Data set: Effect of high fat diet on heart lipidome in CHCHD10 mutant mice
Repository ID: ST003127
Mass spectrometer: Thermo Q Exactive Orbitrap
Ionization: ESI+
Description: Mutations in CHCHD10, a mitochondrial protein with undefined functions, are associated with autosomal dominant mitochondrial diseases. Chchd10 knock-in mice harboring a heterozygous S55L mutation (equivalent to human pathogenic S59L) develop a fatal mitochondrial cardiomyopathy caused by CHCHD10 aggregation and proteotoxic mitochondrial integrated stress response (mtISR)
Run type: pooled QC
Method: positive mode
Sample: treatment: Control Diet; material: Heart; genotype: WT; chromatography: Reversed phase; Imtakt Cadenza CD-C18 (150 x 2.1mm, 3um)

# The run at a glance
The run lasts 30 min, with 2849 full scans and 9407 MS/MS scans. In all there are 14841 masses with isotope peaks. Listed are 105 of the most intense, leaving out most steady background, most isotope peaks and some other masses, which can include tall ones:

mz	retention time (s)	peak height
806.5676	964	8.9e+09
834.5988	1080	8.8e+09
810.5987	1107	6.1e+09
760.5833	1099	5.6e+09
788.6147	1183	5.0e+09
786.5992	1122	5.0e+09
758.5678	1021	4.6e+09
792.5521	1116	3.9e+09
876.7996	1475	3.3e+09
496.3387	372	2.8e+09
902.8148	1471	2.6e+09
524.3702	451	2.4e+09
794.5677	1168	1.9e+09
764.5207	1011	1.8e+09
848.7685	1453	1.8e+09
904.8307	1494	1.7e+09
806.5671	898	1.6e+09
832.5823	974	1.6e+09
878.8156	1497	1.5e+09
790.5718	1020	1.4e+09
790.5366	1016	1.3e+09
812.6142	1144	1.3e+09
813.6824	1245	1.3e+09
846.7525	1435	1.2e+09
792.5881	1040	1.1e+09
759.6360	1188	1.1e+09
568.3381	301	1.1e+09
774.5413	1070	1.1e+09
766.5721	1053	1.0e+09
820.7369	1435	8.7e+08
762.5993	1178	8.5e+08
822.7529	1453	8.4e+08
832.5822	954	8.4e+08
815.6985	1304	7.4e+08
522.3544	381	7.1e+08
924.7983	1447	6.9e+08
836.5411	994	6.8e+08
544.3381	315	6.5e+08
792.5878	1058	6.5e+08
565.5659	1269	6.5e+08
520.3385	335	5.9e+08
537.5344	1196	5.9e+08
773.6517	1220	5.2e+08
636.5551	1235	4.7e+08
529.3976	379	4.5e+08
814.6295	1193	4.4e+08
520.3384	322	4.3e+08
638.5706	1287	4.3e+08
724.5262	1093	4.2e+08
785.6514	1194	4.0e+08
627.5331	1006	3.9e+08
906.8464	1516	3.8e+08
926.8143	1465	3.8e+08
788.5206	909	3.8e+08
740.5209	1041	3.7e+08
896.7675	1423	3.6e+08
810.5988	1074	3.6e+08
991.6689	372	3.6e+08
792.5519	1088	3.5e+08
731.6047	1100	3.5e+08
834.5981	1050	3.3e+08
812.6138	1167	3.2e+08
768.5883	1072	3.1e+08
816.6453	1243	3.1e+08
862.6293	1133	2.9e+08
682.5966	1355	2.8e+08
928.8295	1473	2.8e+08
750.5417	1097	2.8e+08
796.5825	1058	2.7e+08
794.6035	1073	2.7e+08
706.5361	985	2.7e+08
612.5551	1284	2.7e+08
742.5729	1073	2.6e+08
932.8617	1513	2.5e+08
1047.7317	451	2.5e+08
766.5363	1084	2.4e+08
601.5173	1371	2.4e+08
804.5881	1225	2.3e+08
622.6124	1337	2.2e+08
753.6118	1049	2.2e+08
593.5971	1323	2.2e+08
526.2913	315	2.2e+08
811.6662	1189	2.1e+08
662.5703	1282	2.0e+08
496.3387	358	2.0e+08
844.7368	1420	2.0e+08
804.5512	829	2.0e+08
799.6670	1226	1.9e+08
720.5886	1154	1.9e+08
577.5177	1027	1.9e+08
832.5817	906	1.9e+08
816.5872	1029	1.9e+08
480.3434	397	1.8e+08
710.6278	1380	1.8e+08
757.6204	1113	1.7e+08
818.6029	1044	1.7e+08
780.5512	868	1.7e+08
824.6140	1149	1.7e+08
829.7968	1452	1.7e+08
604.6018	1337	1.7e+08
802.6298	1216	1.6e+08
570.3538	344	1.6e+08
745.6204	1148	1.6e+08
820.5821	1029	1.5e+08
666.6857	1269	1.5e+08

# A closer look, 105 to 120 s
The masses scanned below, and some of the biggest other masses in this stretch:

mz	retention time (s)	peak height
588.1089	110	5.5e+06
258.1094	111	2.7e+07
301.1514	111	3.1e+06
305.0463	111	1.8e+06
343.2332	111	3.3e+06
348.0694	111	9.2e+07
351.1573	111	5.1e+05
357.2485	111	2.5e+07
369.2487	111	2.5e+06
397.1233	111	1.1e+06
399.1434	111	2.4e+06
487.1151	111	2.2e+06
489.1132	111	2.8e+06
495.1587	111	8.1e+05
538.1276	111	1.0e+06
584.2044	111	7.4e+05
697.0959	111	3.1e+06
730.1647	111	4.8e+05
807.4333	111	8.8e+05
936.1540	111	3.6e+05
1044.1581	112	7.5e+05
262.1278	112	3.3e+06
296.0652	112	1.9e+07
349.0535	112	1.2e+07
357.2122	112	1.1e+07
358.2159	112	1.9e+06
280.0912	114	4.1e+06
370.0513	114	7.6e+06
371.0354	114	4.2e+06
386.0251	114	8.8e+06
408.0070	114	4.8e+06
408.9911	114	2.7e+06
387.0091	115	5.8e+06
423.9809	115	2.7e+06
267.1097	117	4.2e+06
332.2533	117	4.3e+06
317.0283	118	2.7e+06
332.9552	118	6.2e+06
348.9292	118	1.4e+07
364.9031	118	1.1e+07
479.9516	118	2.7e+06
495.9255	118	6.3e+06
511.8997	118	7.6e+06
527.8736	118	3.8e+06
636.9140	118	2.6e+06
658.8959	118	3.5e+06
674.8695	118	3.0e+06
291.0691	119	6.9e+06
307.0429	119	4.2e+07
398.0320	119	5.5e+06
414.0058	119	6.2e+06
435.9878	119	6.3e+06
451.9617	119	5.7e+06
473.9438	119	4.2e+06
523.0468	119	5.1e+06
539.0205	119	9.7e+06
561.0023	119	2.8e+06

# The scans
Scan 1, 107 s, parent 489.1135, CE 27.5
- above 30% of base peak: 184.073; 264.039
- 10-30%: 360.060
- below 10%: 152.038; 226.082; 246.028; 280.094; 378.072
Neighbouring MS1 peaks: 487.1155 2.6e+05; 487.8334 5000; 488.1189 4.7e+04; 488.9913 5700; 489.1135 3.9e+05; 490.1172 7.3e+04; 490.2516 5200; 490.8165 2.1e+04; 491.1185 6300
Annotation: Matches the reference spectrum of Citicoline. Formula C14H26N4O11P2, ion [M+H]+, structure C[N+](C)(C)CCOP(=O)(O)OP(=O)([O-])OCC1OC(n2ccc(=N)nc2O)C(O)C1O. Compound class: Pyrimidine nucleotides.
Peak assignments: m/z 378.072 C10H22NO10P2+; m/z 360.060 C10H20NO9P2+; m/z 280.094 C10H19NO6P+; m/z 246.028 C5H14NO6P2+ (*P(=O)([O-])OP(=O)(O)OCC[N+](C)(C)C); m/z 226.082 C9H12N3O4+ (*CC1OC(n2ccc(=N)nc2O)C(O)C1O)

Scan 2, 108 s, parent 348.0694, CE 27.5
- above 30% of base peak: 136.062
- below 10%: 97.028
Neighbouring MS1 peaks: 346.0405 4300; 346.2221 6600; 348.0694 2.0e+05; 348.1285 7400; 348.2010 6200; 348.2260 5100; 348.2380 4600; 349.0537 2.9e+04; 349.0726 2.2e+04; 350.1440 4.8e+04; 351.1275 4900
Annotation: Tentatively adenosine 5'-monophosphate, Nc1ncnc2c1ncn2C1OC(COP(=O)(O)O)C(O)C1O or a related isomer (C10H14N5O7P, [M+H]+).
Peak assignments: m/z 136.062 C5H6N5+; m/z 97.028 C5H5O2+
Candidates for C10H14N5O7P [M+H]+, with the chance of each: adenosine 5'-monophosphate, Nc1ncnc2c1ncn2C1OC(COP(=O)(O)O)C(O)C1O: 0.41; 2'-Adenylic acid, Nc1ncnc2c1ncn2C1OC(CO)C(O)C1OP(=O)(O)O: 0.16; 3'-AMP, Nc1ncnc2c1ncn2C1OC(CO)C(OP(=O)(O)O)C1O: 0.03; Alpha-adenosine monophosphate, Nc1ncnc2ncn(C3OC(COP(=O)(O)O)C(O)C3O)c12: 0.03; other: 0.37

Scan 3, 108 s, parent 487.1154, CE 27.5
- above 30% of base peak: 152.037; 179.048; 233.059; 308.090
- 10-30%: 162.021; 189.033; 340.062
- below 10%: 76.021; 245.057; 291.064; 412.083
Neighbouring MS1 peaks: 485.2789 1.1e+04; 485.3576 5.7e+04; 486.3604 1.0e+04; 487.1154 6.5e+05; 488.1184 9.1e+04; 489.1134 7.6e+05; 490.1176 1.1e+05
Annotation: Formula candidates: C23H23N2O8S+, score 0.10.

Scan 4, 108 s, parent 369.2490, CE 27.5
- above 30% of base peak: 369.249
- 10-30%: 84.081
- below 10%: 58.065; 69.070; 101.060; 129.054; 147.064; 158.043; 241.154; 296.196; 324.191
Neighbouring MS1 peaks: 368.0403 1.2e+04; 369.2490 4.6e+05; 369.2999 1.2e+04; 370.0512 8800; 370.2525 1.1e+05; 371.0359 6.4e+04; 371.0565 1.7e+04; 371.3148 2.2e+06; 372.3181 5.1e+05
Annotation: Ion formula probably C18H33N4O4+. This scan alone may not settle the call.
Peak assignments: m/z 369.249 precursor; m/z 324.191 C16H26N3O4+; m/z 296.196 C15H26N3O3+; m/z 241.154 C12H21N2O3+; m/z 158.043 C4H6N4O3+•; m/z 147.064 C6H11O4+; m/z 129.054 C6H9O3+; m/z 101.060 C5H9O2+; m/z 84.081 C5H10N+; m/z 69.070 C5H9+; m/z 58.065 C3H8N+

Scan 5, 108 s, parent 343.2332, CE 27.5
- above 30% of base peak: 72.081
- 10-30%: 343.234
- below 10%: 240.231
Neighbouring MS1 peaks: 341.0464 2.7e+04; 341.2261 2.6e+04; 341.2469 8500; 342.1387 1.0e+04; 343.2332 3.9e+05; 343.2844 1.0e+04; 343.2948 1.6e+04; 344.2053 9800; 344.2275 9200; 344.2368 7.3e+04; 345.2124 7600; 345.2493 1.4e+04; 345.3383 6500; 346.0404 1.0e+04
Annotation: The ion is C16H31N4O4+.
Peak assignments: m/z 343.234 precursor; m/z 240.231 C15H30NO+; m/z 72.081 C4H10N+

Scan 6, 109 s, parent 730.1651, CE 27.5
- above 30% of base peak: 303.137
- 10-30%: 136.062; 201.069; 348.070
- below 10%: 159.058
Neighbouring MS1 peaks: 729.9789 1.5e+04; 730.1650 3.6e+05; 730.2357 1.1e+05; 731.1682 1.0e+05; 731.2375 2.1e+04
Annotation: [M+H]+ of C23H37N7O14P2S, probably 3'-dephospho-acetyl-coenzyme A, CC(=O)SCCNC(=O)CCNC(=O)C(O)C(C)(C)COP(=O)(O)OP(=O)(O)OCC1OC(n2cnc3c(N)ncnc32)C(O)C1O. Likely class: Fatty Acyls.
Peak assignments: m/z 159.058 C6H11N2OS+; m/z 136.062 C5H6N5+ protonated adenine
Candidates for C23H37N7O14P2S [M+H]+, with the chance of each: 3'-dephospho-acetyl-coenzyme A, CC(=O)SCCNC(=O)CCNC(=O)C(O)C(C)(C)COP(=O)(O)OP(=O)(O)OCC1OC(n2cnc3c(N)ncnc32)C(O)C1O: 0.72; other: 0.28

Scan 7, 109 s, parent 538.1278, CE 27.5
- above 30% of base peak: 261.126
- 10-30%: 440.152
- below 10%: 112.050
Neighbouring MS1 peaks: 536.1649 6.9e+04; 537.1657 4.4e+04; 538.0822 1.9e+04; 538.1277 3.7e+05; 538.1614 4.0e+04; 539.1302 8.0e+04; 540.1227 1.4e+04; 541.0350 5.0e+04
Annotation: Neutral losses: H3PO4 to 440.152. Low-mass fragments fit 112.050 C4H6N3O+.

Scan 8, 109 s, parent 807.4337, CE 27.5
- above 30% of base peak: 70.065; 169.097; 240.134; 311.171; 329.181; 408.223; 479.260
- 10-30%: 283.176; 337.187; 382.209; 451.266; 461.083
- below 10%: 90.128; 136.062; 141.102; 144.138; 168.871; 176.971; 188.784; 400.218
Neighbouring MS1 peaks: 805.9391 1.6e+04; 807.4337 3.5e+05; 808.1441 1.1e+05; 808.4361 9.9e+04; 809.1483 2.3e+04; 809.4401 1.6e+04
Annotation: Low-mass fragments fit 169.097 C8H13N2O2+, 144.138 C8H18NO+, 141.102 C7H13N2O+, 136.062 C5H6N5+, 70.065 C4H8N+. Possible markers: 70.065 (proline immonium).

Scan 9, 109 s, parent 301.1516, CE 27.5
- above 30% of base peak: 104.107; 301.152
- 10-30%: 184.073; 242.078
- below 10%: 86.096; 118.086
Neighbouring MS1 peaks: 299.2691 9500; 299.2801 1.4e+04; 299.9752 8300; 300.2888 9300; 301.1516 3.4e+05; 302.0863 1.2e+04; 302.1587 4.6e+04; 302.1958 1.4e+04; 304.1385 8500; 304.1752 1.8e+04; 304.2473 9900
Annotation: Neutral losses: C3H9N to 242.078. Formula candidates: C10H26N2O6P+, score 0.72. Assuming C10H26N2O6P+: assigned product ions: 242.078 C7H17NO6P+, 104.107 C5H14NO+, 86.096 C5H12N+.

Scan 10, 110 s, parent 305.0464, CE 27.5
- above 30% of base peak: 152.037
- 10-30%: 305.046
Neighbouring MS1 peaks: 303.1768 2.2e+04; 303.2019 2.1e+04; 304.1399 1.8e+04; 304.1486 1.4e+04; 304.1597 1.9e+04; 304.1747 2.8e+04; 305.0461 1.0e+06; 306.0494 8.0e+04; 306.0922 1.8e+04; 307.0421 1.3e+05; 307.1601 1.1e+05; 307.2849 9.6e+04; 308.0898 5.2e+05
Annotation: Ion formula probably C7H17N2O7S2+. Likely class: Carboxylic acids and derivatives.
Peak assignments: m/z 305.046 precursor; m/z 152.037 C4H10NO3S+

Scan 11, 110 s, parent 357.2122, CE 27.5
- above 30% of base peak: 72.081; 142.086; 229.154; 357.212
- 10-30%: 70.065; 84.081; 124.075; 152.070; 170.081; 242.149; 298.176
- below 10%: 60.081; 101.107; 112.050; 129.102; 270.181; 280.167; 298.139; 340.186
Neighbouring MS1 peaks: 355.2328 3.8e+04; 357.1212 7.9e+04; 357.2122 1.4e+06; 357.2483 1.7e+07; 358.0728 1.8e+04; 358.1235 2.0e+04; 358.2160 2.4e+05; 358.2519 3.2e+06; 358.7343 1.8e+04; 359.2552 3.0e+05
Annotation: Ion formula probably C16H29N4O5+. The spectrum may be mixed.
Peak assignments: m/z 357.212 precursor; m/z 340.186 C16H26N3O5+; m/z 298.176 C14H24N3O4+; m/z 298.139 C13H20N3O5+; m/z 270.181 C13H24N3O3+; m/z 242.149 C11H20N3O3+; m/z 229.154 C11H21N2O3+; m/z 170.081 C8H12NO3+; m/z 152.070 C8H10NO2+; m/z 142.086 C7H12NO2+; m/z 129.102 C6H13N2O+; m/z 124.075 C7H10NO+; m/z 112.050 C4H6N3O+; m/z 101.107 C5H13N2+; m/z 84.081 C5H10N+; m/z 72.081 C4H10N+; m/z 70.065 C4H8N+; m/z 60.081 C3H10N+

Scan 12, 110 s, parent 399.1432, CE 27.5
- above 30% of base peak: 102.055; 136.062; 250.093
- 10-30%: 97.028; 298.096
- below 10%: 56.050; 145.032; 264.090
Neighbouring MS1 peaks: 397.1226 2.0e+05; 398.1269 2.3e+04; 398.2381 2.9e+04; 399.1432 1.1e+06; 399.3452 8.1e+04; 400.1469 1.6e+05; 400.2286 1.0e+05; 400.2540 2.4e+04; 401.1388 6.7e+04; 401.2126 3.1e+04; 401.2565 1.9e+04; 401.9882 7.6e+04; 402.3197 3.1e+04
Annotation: Neutral formula C15H22N6O5S ([M+H]+); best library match S-adenosyl-L-methionine, SMILES C[S+](CCC(N)C(=O)[O-])CC1OC(n2cnc3c(N)ncnc32)C(O)C1O. Compound class: Nucleosides, nucleotides, and analogues > 5-deoxyribonucleosides.
Peak assignments: m/z 298.096 C11H16N5O3S+; m/z 250.093 C10H12N5O3+ (*CC1OC(n2cnc3c(N)ncnc32)C(O)C1O); m/z 145.032 C6H9O2S+; m/z 136.062 C5H6N5+ protonated adenine; m/z 102.055 C4H8NO2+; m/z 97.028 C5H5O2+; m/z 56.050 C3H6N+

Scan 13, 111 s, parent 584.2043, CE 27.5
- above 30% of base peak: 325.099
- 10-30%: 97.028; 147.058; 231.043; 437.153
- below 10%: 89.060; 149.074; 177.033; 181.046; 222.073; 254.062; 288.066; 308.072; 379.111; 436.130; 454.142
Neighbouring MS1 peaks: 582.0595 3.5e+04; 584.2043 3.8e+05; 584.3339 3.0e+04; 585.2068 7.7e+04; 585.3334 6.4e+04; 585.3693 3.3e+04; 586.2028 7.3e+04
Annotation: C21H38N5O10S2+; most likely C21H37N5O10S2 as [M+H]+. No structure assigned. Likely class: Carboxylic acids and derivatives.
Peak assignments: m/z 454.142 C15H28N5O7S2+; m/z 222.073 C7H16N3OS2+; m/z 149.074 C5H13N2OS+; m/z 147.058 C5H11N2OS+; m/z 97.028 C5H5O2+; m/z 89.060 C4H9O2+
Candidates for C21H37N5O10S2 [M+H]+, with the chance of each: CC(C)(CO)C(O)C(=O)NCCC(=O)NCCSSCC(NC(=O)CCC(N)C(=O)O)C(=O)NCC(=O)O (in silico): 0.20; other: 0.80

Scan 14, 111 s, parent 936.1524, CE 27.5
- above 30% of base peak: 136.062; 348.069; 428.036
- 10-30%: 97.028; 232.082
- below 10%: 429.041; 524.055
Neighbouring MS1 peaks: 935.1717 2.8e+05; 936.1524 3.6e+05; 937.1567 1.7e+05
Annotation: Low-mass fragments fit 136.062 C5H6N5+, 97.028 C5H5O2+. Possible markers: 136.062 (protonated adenine).

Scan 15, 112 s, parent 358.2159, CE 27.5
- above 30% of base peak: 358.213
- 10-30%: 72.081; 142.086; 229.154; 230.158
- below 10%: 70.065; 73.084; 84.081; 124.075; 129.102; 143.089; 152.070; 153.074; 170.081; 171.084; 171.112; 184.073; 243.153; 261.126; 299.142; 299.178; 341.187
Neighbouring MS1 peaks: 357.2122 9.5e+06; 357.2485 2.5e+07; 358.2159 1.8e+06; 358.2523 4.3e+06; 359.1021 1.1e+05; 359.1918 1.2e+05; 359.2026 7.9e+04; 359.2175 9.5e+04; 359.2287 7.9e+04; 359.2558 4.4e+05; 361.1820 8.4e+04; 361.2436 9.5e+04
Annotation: Formula candidates: C17H32N3O3S+, score 0.69. Top candidate: [M+H]+ of C17H31N3O3S. Assuming C17H32N3O3S+: peaks explained: 299.178 C15H27N2O2S+, 299.142 C14H23N2O3S+, 261.126 C11H21N2O3S+, 243.153 C12H23N2OS+, 230.158 C12H24NOS+, 229.154 C11H21N2O3+, 171.112 C8H15N2O2+, 171.084 C9H15OS+, 170.081 C8H12NO3+, 153.074 C9H13S+, 152.070 C8H10NO2+, 143.089 C8H15S+, 142.086 C7H12NO2+, 129.102 C6H13N2O+, 124.075 C7H10NO+, 84.081 C5H10N+, 72.081 C4H10N+, 70.065 C4H8N+. The spectrum may be mixed.

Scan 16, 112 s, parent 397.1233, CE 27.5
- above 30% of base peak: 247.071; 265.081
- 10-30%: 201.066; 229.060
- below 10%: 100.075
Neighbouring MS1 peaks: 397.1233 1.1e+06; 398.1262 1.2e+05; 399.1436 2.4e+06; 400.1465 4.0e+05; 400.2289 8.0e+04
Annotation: Ion formula probably C17H21N2O9+.
Peak assignments: m/z 265.081 C12H13N2O5+; m/z 247.071 C12H11N2O4+; m/z 229.060 C12H9N2O3+; m/z 201.066 C11H9N2O2+; m/z 100.075 C5H10NO+

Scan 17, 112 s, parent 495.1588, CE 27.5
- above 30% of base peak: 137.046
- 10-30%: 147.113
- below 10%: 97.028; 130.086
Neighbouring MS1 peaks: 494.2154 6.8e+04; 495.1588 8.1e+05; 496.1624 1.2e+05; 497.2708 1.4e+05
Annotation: Formula candidates: C16H28N6O10P+, score 0.80. Top candidate: [M+H]+ of C16H27N6O10P. Assuming C16H28N6O10P+: peaks explained: 147.113 C6H15N2O2+, 137.046 C5H5N4O+, 130.086 C6H12NO2+, 97.028 C5H5O2+.

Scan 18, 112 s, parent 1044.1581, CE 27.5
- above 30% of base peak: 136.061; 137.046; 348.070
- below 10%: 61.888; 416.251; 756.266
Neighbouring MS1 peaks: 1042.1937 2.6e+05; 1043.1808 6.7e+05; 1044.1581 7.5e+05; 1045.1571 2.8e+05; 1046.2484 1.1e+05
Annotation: Low-mass fragments fit 137.046 C5H5N4O+, 136.061 C5H6N5+. Possible markers: 136.061 (protonated adenine).

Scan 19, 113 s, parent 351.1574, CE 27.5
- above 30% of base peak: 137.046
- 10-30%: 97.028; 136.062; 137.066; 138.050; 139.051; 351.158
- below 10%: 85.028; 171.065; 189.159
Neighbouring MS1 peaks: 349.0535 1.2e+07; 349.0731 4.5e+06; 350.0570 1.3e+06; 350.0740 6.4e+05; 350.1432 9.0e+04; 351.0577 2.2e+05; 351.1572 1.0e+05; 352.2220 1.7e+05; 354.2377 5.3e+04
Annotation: Low-mass fragments fit 137.046 C5H5N4O+, 136.062 C5H6N5+, 97.028 C5H5O2+. The spectrum may be mixed.

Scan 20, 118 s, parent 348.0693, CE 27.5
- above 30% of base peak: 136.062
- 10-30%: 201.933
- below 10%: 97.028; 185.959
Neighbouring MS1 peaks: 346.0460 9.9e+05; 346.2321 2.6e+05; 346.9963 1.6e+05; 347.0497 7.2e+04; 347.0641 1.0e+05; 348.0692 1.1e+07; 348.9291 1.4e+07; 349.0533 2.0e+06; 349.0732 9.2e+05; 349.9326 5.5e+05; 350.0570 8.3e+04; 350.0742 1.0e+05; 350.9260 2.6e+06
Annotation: Tentatively adenosine 5'-monophosphate, Nc1ncnc2c1ncn2C1OC(COP(=O)(O)O)C(O)C1O (C10H14N5O7P, [M+H]+). Likely class: Purine nucleotides.
Peak assignments: m/z 136.062 C5H6N5+; m/z 97.028 C5H5O2+
Candidates for C10H14N5O7P [M+H]+, with the chance of each: adenosine 5'-monophosphate, Nc1ncnc2c1ncn2C1OC(COP(=O)(O)O)C(O)C1O: 0.53; 2'-Adenylic acid, Nc1ncnc2c1ncn2C1OC(CO)C(O)C1OP(=O)(O)O: 0.06; 7-(5-O-phosphono-ribofuranosyl)-7H-purin-2-amine, N=c1nc2ncn(C3OC(COP(=O)(O)O)C(O)C3O)c2c[nH]1: 0.04; other: 0.37

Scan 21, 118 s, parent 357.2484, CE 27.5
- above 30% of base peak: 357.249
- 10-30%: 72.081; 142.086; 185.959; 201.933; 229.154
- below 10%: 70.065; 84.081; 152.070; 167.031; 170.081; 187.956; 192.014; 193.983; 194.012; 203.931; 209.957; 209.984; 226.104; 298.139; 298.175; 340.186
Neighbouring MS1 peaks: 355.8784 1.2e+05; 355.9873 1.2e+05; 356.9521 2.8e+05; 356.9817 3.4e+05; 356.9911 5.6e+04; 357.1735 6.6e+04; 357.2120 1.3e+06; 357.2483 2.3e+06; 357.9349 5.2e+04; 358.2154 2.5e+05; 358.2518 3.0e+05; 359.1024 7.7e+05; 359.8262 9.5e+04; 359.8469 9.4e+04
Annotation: Ion formula probably C17H33N4O4+. This spectrum alone may not be enough to confirm it.

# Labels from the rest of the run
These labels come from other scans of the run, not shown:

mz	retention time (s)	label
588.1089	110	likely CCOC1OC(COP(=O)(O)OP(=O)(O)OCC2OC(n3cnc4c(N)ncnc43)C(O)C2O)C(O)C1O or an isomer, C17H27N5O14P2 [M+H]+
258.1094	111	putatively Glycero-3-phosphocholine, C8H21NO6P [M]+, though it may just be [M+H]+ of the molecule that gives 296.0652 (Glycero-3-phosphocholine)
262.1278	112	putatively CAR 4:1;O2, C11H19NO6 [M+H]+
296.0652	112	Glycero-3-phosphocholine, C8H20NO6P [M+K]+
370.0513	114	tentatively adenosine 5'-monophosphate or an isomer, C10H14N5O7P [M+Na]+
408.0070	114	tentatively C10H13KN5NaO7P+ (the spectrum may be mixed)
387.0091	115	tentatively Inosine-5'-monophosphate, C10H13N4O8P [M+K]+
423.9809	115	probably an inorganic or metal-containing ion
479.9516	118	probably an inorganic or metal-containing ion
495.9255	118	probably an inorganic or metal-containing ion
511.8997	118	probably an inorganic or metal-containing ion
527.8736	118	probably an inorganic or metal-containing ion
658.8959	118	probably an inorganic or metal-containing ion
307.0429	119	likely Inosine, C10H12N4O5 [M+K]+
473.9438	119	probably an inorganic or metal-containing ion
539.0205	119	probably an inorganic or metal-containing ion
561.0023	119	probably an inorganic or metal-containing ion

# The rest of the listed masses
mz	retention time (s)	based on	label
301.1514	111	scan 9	unknown
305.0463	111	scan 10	tentatively C7H17N2O7S2+
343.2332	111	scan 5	C16H31N4O4+
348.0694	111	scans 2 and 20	tentatively adenosine 5'-monophosphate or an isomer, C10H14N5O7P [M+H]+
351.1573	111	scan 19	unknown
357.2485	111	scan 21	tentatively C17H33N4O4+
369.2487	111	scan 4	tentatively C18H33N4O4+
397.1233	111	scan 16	tentatively C17H21N2O9+
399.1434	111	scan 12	putatively S-adenosyl-L-methionine, C15H22N6O5S [M+H]+
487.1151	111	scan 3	unknown
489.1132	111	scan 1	putatively Citicoline, C14H26N4O11P2 [M+H]+
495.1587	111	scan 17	unknown
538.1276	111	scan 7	unknown
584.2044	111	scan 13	probably C21H37N5O10S2 [M+H]+
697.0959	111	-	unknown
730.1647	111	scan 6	likely 3'-dephospho-acetyl-coenzyme A, C23H37N7O14P2S [M+H]+
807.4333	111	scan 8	unknown
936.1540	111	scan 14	unknown
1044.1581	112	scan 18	unknown
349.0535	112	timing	probably [M+H]+ of the molecule that gives 387.0091 (tentatively Inosine-5'-monophosphate)
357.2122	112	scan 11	tentatively C16H29N4O5+ (the spectrum may be mixed)
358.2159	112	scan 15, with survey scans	probably an isotope peak of 357.2122
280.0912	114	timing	probably [M+Na]+ of the molecule that gives 296.0652 (Glycero-3-phosphocholine)
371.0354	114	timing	probably [M+Na]+ of the molecule that gives 387.0091 (tentatively Inosine-5'-monophosphate)
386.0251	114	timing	probably [M+K]+ of the molecule that gives 370.0513 (tentatively adenosine 5'-monophosphate or an isomer)
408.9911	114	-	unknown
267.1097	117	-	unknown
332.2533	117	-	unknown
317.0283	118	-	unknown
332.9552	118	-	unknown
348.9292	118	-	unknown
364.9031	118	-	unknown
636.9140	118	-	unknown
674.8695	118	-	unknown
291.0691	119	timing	probably [M+Na]+ of the molecule that gives 307.0429 (likely Inosine)
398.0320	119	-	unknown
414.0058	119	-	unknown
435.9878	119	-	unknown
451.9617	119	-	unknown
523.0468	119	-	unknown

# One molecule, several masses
- At 112 s, 2 masses probably come from one molecule, Glycero-3-phosphocholine (C8H20NO6P): 296.0652 [M+K]+ and 280.0912 [M+Na]+.
- At 114 s, 2 masses probably come from one molecule, tentatively adenosine 5'-monophosphate or an isomer (C10H14N5O7P): 370.0513 [M+Na]+ and 386.0251 [M+K]+.
- At 115 s, 3 masses probably come from one molecule, tentatively Inosine-5'-monophosphate (C10H13N4O8P): 387.0091 [M+K]+, 349.0535 [M+H]+ and 371.0354 [M+Na]+.
- At 119 s, 2 masses probably come from one molecule, likely Inosine (C10H12N4O5): 307.0429 [M+K]+ and 291.0691 [M+Na]+.